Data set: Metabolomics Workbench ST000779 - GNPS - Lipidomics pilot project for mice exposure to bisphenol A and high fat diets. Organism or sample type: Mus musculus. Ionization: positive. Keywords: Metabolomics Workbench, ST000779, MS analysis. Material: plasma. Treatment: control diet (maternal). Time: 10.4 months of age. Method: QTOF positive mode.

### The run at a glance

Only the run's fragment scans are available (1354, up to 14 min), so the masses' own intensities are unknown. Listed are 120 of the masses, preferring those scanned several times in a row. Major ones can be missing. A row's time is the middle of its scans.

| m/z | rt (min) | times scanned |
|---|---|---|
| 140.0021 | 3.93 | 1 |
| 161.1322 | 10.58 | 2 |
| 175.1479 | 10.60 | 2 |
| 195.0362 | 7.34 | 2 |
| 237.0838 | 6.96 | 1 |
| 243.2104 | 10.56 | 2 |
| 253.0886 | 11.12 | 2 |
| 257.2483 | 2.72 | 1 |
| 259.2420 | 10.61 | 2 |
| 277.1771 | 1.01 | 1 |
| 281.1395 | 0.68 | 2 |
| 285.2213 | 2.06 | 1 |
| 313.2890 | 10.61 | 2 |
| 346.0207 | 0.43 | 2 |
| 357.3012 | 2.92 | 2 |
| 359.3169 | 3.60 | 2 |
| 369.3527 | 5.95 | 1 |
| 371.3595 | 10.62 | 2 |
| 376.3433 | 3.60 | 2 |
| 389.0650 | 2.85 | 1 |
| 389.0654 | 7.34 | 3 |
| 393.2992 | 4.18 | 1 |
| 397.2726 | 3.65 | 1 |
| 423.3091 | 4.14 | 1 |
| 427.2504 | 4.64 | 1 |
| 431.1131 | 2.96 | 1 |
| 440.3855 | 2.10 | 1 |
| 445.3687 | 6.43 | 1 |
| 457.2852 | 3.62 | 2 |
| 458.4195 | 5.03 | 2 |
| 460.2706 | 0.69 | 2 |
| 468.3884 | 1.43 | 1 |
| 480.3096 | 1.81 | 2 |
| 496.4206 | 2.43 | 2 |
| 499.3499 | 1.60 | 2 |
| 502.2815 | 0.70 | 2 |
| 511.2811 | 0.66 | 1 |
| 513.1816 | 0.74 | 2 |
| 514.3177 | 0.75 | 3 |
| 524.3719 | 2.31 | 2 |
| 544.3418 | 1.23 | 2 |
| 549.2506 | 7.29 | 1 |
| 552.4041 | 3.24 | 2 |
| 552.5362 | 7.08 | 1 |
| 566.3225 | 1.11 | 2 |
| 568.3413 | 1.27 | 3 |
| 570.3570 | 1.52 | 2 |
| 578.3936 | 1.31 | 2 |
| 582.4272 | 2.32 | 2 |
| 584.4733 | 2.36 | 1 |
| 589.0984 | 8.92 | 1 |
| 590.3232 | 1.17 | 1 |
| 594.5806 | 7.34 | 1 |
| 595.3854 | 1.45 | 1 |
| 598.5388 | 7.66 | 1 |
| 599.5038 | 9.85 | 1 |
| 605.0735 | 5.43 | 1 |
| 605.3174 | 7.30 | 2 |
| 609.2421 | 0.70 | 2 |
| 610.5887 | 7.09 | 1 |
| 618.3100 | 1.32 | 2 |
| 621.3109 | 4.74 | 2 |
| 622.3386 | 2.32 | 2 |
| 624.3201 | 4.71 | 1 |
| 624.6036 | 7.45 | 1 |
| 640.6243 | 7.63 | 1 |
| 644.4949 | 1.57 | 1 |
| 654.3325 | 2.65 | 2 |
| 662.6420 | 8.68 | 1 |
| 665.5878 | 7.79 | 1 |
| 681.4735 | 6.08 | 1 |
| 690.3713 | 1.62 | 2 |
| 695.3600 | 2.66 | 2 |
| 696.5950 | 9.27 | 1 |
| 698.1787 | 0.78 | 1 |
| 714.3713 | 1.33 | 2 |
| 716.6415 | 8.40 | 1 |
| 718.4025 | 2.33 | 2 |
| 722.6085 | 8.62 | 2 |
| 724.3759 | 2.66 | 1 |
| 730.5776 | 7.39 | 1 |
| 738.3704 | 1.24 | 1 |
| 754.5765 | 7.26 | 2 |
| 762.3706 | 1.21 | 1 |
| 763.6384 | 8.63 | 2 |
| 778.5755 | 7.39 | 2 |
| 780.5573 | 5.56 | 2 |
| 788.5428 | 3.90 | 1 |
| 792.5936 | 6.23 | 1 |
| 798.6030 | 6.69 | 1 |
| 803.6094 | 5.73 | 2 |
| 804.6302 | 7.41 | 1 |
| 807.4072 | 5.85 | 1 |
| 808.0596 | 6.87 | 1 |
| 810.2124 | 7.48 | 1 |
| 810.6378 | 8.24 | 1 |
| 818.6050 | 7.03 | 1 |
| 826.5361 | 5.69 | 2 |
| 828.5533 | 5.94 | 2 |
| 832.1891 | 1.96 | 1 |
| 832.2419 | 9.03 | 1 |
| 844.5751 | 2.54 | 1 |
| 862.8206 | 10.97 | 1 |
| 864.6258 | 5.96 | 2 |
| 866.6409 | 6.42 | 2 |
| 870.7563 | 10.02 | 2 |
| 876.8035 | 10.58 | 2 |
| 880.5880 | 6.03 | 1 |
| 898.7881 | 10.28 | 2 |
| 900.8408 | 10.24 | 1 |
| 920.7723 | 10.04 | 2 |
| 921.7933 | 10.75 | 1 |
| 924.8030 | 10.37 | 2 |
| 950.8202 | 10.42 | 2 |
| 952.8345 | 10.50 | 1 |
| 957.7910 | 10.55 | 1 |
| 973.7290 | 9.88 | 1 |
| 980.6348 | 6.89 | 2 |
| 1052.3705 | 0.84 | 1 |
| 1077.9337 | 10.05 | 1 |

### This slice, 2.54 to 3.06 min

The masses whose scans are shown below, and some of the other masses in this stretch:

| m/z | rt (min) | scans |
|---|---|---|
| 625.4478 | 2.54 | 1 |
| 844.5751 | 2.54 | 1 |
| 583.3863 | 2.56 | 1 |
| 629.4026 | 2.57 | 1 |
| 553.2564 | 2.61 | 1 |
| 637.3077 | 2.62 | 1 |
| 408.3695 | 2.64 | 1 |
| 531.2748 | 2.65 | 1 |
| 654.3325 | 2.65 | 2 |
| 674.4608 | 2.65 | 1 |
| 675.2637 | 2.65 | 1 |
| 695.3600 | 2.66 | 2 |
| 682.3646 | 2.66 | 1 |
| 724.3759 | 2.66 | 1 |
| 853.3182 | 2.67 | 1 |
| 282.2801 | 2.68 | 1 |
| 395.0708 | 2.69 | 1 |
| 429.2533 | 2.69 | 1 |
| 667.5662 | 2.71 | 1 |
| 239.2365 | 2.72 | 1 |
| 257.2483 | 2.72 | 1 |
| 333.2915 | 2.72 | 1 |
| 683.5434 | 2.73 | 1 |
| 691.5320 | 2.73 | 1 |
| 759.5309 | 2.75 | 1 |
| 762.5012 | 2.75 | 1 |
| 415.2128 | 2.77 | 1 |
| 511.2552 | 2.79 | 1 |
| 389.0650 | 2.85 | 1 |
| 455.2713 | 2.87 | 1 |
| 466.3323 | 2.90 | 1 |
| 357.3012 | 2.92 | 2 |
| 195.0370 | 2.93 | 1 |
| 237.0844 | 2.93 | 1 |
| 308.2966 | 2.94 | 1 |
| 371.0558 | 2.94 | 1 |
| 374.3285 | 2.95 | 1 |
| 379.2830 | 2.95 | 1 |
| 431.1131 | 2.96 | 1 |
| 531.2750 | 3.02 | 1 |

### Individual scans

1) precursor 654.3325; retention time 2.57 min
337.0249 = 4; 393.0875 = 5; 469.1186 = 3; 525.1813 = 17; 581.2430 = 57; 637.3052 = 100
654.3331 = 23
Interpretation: Tentatively CC(C)(C)c1ccc(OP2(=O)OCC3(CO2)COP(=O)(Oc2ccc(C(C)(C)C)cc2C(C)(C)C)OC3)c(C(C)(C)C)c1 (C33H50O8P2, [M+NH4]+).
Fragment ions:
- 654.3331: precursor
- 637.3052: C33H51O8P2+ (NH3 lost)
- 581.2430: C29H43O8P2+ (C4H11N lost)
- 525.1813: C25H35O8P2+
- 393.0875: C15H23O8P2+
- 337.0249: C11H15O8P2+
Ranked candidates for C33H50O8P2 [M+NH4]+:
- CC(C)(C)c1ccc(OP2(=O)OCC3(CO2)COP(=O)(Oc2ccc(C(C)(C)C)cc2C(C)(C)C)OC3)c(C(C)(C)C)c1: 0.63
- other: 0.37

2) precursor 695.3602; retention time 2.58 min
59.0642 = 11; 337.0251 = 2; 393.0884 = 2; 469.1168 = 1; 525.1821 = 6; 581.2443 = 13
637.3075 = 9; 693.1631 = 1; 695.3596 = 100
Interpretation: Ion formula probably C35H57N2O8P2+. This ion alone may not settle the call.
Fragment ions:
- 695.3596: precursor
- 637.3075: C33H51O8P2+ (C2H6N2 lost)
- 581.2443: C29H43O8P2+
- 525.1821: C25H35O8P2+
- 469.1168: C21H27O8P2+
- 393.0884: C15H23O8P2+

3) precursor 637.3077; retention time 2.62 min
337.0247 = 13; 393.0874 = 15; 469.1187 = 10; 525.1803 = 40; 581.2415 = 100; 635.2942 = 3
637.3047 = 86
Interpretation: Elutes with scan 1, and together they fit one molecule, C33H50O8P2, as [M+NH4]+ there and [M+H]+ here. The ion is then C33H51O8P2+.
Fragment ions:
- 637.3047: precursor
- 581.2415: C29H43O8P2+ (C4H8 lost)
- 525.1803: C25H35O8P2+
- 469.1187: C21H27O8P2+
- 393.0874: C15H23O8P2+
- 337.0247: C11H15O8P2+

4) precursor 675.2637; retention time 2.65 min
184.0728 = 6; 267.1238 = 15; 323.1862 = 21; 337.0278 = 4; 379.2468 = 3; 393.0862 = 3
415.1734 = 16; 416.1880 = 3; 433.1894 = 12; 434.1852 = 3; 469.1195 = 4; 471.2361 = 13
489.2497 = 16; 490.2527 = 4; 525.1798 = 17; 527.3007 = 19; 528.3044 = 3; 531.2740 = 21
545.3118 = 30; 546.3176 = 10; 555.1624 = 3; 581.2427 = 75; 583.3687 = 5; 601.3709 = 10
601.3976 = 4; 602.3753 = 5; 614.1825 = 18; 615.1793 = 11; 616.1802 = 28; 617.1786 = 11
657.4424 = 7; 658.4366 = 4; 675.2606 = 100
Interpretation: Comes out with scan 1, and the two masses fit one molecule, C33H50O8P2, as [M+NH4]+ there and [M+K]+ here. So this ion is probably C33H50KO8P2+.

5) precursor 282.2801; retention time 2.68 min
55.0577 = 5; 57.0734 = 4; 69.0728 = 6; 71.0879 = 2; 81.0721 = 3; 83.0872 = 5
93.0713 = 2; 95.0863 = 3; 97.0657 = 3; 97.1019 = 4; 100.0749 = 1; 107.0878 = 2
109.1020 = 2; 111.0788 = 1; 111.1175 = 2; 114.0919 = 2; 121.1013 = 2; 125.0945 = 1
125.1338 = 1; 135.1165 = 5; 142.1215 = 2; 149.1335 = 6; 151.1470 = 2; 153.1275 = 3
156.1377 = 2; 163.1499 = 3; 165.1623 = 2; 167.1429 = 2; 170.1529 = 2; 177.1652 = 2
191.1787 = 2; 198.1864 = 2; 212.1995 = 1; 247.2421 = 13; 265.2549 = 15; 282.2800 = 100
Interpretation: Likely formula C18H35NO ([M+H]+, ion C18H36NO+). Class: Fatty Acyls.
Fragment ions:
- 282.2800: precursor
- 265.2549: C18H33O+ (NH3 lost)
- 247.2421: C18H31+ (H2O + NH3 lost)
- 198.1864: C12H24NO+ (C6H12 lost)
- 167.1429: C11H19O+
- 153.1275: C10H17O+
- 149.1335: C11H17+
- 135.1165: C10H15+
- 125.1338: C9H17+
- 121.1013: C9H13+
- 114.0919: C6H12NO+
- 111.1175: C8H15+
- 109.1020: C8H13+
- 97.1019: C7H13+
- 97.0657: C6H9O+
- 95.0863: C7H11+

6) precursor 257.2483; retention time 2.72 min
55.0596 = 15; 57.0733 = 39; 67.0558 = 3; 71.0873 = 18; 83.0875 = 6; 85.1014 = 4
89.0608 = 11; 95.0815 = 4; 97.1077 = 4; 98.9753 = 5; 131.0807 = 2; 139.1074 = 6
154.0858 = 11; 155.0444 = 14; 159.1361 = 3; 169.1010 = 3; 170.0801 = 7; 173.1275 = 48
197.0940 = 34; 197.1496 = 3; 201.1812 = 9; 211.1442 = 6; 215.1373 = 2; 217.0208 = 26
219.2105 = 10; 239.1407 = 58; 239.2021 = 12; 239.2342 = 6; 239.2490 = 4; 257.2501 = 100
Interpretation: Ion formula probably C16H33O2+. Much of the strong signal is not assigned to this ion.

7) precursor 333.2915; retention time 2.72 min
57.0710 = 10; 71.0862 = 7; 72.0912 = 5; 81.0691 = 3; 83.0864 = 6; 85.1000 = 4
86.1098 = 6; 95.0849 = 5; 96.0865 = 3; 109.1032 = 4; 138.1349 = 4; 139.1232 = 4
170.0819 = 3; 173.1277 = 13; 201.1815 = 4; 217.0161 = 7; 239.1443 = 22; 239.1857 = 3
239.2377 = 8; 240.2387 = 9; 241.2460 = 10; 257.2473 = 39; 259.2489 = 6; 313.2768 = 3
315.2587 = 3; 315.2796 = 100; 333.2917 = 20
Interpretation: By mass alone: 83.0864 C6H11+, 71.0862 C5H11+, 57.0710 C4H9+.

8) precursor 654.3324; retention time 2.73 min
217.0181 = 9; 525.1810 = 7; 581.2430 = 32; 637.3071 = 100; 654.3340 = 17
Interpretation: Tentatively CC(C)(C)c1ccc(OP2(=O)OCC3(CO2)COP(=O)(Oc2ccc(C(C)(C)C)cc2C(C)(C)C)OC3)c(C(C)(C)C)c1 (C33H50O8P2, [M+NH4]+).
Fragment ions:
- 654.3340: precursor
- 637.3071: C33H51O8P2+ (NH3 lost)
- 581.2430: C29H43O8P2+ (C4H11N lost)
- 525.1810: C25H35O8P2+
- 217.0181: C8H11O3P2+
Ranked candidates for C33H50O8P2 [M+NH4]+:
- CC(C)(C)c1ccc(OP2(=O)OCC3(CO2)COP(=O)(Oc2ccc(C(C)(C)C)cc2C(C)(C)C)OC3)c(C(C)(C)C)c1: 0.63
- other: 0.37

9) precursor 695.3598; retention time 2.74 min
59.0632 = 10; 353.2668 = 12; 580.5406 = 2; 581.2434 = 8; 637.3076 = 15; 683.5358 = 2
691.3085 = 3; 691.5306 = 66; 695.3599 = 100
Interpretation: Ion formula probably C35H57N2O8P2+. This ion alone may not settle the call.

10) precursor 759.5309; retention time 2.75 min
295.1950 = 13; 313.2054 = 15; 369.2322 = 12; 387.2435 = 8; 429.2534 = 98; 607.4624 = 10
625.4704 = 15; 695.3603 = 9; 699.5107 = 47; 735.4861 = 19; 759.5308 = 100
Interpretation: Mass differences fit C2H4O2 to 699.5107. Tentative formulas, best first: C40H76N2O9P+ 0.12.

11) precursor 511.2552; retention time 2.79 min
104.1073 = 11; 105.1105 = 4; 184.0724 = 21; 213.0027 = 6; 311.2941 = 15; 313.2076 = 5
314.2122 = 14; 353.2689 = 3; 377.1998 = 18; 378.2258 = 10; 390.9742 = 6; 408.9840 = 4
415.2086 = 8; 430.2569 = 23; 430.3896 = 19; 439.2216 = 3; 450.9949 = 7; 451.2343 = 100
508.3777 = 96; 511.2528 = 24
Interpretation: Ion formula probably C26H39O10+. The call may need more than this one scan.

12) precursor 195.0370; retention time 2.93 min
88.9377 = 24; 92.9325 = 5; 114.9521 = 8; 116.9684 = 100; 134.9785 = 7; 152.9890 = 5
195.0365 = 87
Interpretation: Reads as inorganic or metal-containing ion.

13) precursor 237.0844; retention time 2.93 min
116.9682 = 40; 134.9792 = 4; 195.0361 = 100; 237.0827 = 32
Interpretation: Likely calcium adduct ion: CaC8H21O3S+.

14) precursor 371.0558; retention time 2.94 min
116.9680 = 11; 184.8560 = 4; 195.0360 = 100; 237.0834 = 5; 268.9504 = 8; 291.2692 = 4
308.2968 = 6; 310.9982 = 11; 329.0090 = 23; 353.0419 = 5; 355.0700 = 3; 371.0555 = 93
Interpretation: Reads as metal adduct ion. A better scan would help confirm this.

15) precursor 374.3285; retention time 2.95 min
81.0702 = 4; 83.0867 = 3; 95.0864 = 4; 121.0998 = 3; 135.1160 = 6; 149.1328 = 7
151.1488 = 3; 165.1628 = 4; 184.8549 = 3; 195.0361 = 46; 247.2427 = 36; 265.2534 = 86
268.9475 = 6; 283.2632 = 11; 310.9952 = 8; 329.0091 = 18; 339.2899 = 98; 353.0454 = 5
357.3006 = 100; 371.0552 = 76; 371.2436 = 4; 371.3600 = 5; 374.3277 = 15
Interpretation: Probably MG 18:1, C21H40O4, as [M+NH4]+.
Fragment ions:
- 374.3277: precursor
- 357.3006: C21H41O4+ (NH3 lost)
- 339.2899: C21H39O3+ (H2O + NH3 lost)
- 283.2632: C18H35O2+ (C3H9NO2 lost)
- 265.2534: C18H33O+
- 247.2427: C18H31+
- 149.1328: C11H17+

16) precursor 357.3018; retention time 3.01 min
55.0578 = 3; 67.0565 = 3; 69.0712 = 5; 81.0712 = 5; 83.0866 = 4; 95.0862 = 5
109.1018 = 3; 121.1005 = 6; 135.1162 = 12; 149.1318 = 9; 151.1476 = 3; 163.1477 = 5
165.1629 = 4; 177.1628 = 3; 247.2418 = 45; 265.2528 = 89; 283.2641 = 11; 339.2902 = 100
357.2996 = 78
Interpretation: Appears at about the same time as scan 15, and together they fit one molecule, C21H40O4, as [M+NH4]+ there and [M+H]+ here. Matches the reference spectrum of MG 18:1: C21H40O4, ion [M+H]+.
Fragment ions:
- 357.2996: precursor
- 339.2902: C21H39O3+ (H2O lost)
- 283.2641: C18H35O2+ (C3H6O2 lost)
- 265.2528: C18H33O+ (C3H8O3 lost)
- 247.2418: C18H31+
- 109.1018: C8H13+
- 95.0862: C7H11+
- 83.0866: C6H11+

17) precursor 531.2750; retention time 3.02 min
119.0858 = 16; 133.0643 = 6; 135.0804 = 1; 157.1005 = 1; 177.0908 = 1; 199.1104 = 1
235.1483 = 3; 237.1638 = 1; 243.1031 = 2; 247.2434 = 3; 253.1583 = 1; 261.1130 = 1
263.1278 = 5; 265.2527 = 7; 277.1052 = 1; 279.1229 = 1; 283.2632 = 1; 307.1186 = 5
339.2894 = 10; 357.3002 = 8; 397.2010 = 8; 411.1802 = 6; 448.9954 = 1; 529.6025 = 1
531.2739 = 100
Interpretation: By mass alone: 119.0858 C9H11+. Tentative formulas, best first: C25H43N2O8S+ 0.17; C26H44O9P+ 0.12.

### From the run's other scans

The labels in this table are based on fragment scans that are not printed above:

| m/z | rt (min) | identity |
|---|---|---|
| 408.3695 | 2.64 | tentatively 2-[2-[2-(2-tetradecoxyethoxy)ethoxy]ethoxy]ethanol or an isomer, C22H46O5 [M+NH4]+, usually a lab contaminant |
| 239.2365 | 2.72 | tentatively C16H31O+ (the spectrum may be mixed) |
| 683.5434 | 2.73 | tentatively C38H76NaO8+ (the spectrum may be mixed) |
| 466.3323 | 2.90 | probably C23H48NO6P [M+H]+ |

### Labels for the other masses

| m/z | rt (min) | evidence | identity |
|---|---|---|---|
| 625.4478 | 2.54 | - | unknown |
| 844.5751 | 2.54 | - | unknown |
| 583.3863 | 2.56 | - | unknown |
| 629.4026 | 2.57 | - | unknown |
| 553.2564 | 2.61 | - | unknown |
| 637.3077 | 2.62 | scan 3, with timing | probably [M+H]+ of the molecule that gives 654.3325 (C33H50O8P2), usually a lab contaminant |
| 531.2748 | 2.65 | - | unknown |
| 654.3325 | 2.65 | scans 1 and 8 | tentatively CC(C)(C)c1ccc(OP2(=O)OCC3(CO2)COP(=O)(Oc2ccc(C(C)(C)C)cc2C(C)(C)C)OC3)c(C(C)(C)C)c1, C33H50O8P2 [M+NH4]+, usually a lab contaminant |
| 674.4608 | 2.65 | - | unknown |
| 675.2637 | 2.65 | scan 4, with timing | probably [M+K]+ of the molecule that gives 654.3325 (C33H50O8P2), usually a lab contaminant |
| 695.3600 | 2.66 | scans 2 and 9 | tentatively C35H57N2O8P2+ |
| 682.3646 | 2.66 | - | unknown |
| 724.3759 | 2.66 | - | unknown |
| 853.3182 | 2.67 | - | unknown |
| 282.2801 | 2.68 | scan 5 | probably C18H35NO [M+H]+ |
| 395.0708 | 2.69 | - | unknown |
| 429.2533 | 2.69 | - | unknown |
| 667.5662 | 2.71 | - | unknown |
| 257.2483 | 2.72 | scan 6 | tentatively C16H33O2+ (the spectrum may be mixed) |
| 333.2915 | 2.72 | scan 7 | unknown |
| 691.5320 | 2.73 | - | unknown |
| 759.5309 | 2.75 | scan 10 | unknown |
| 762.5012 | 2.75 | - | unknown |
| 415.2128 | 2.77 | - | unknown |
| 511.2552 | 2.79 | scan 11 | tentatively C26H39O10+ |
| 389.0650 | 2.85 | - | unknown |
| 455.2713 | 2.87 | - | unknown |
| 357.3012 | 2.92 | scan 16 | putatively MG 18:1, C21H40O4 [M+H]+ |
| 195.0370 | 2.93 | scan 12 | probably an inorganic or metal-containing ion |
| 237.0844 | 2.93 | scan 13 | probably a calcium adduct ion |
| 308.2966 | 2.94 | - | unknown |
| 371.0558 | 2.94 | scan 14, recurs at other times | probably a metal adduct ion (perhaps background, or a peak's tail) |
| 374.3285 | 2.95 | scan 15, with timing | probably [M+NH4]+ of the molecule that gives 357.3012 (putatively MG 18:1) |
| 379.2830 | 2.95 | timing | probably [M+Na]+ of the molecule that gives 357.3012 (putatively MG 18:1) |
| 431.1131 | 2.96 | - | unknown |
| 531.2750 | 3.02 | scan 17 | unknown |

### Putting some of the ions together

- At 2.65 min, 3 masses probably come from one molecule, tentatively CC(C)(C)c1ccc(OP2(=O)OCC3(CO2)COP(=O)(Oc2ccc(C(C)(C)C)cc2C(C)(C)C)OC3)c(C(C)(C)C)c1 (C33H50O8P2), usually a lab contaminant: 654.3325 [M+NH4]+, 637.3077 [M+H]+ and 675.2637 [M+K]+.
- At 2.92 min, 3 masses probably come from one molecule, putatively MG 18:1 (C21H40O4): 357.3012 [M+H]+, 379.2830 [M+Na]+ and 374.3285 [M+NH4]+.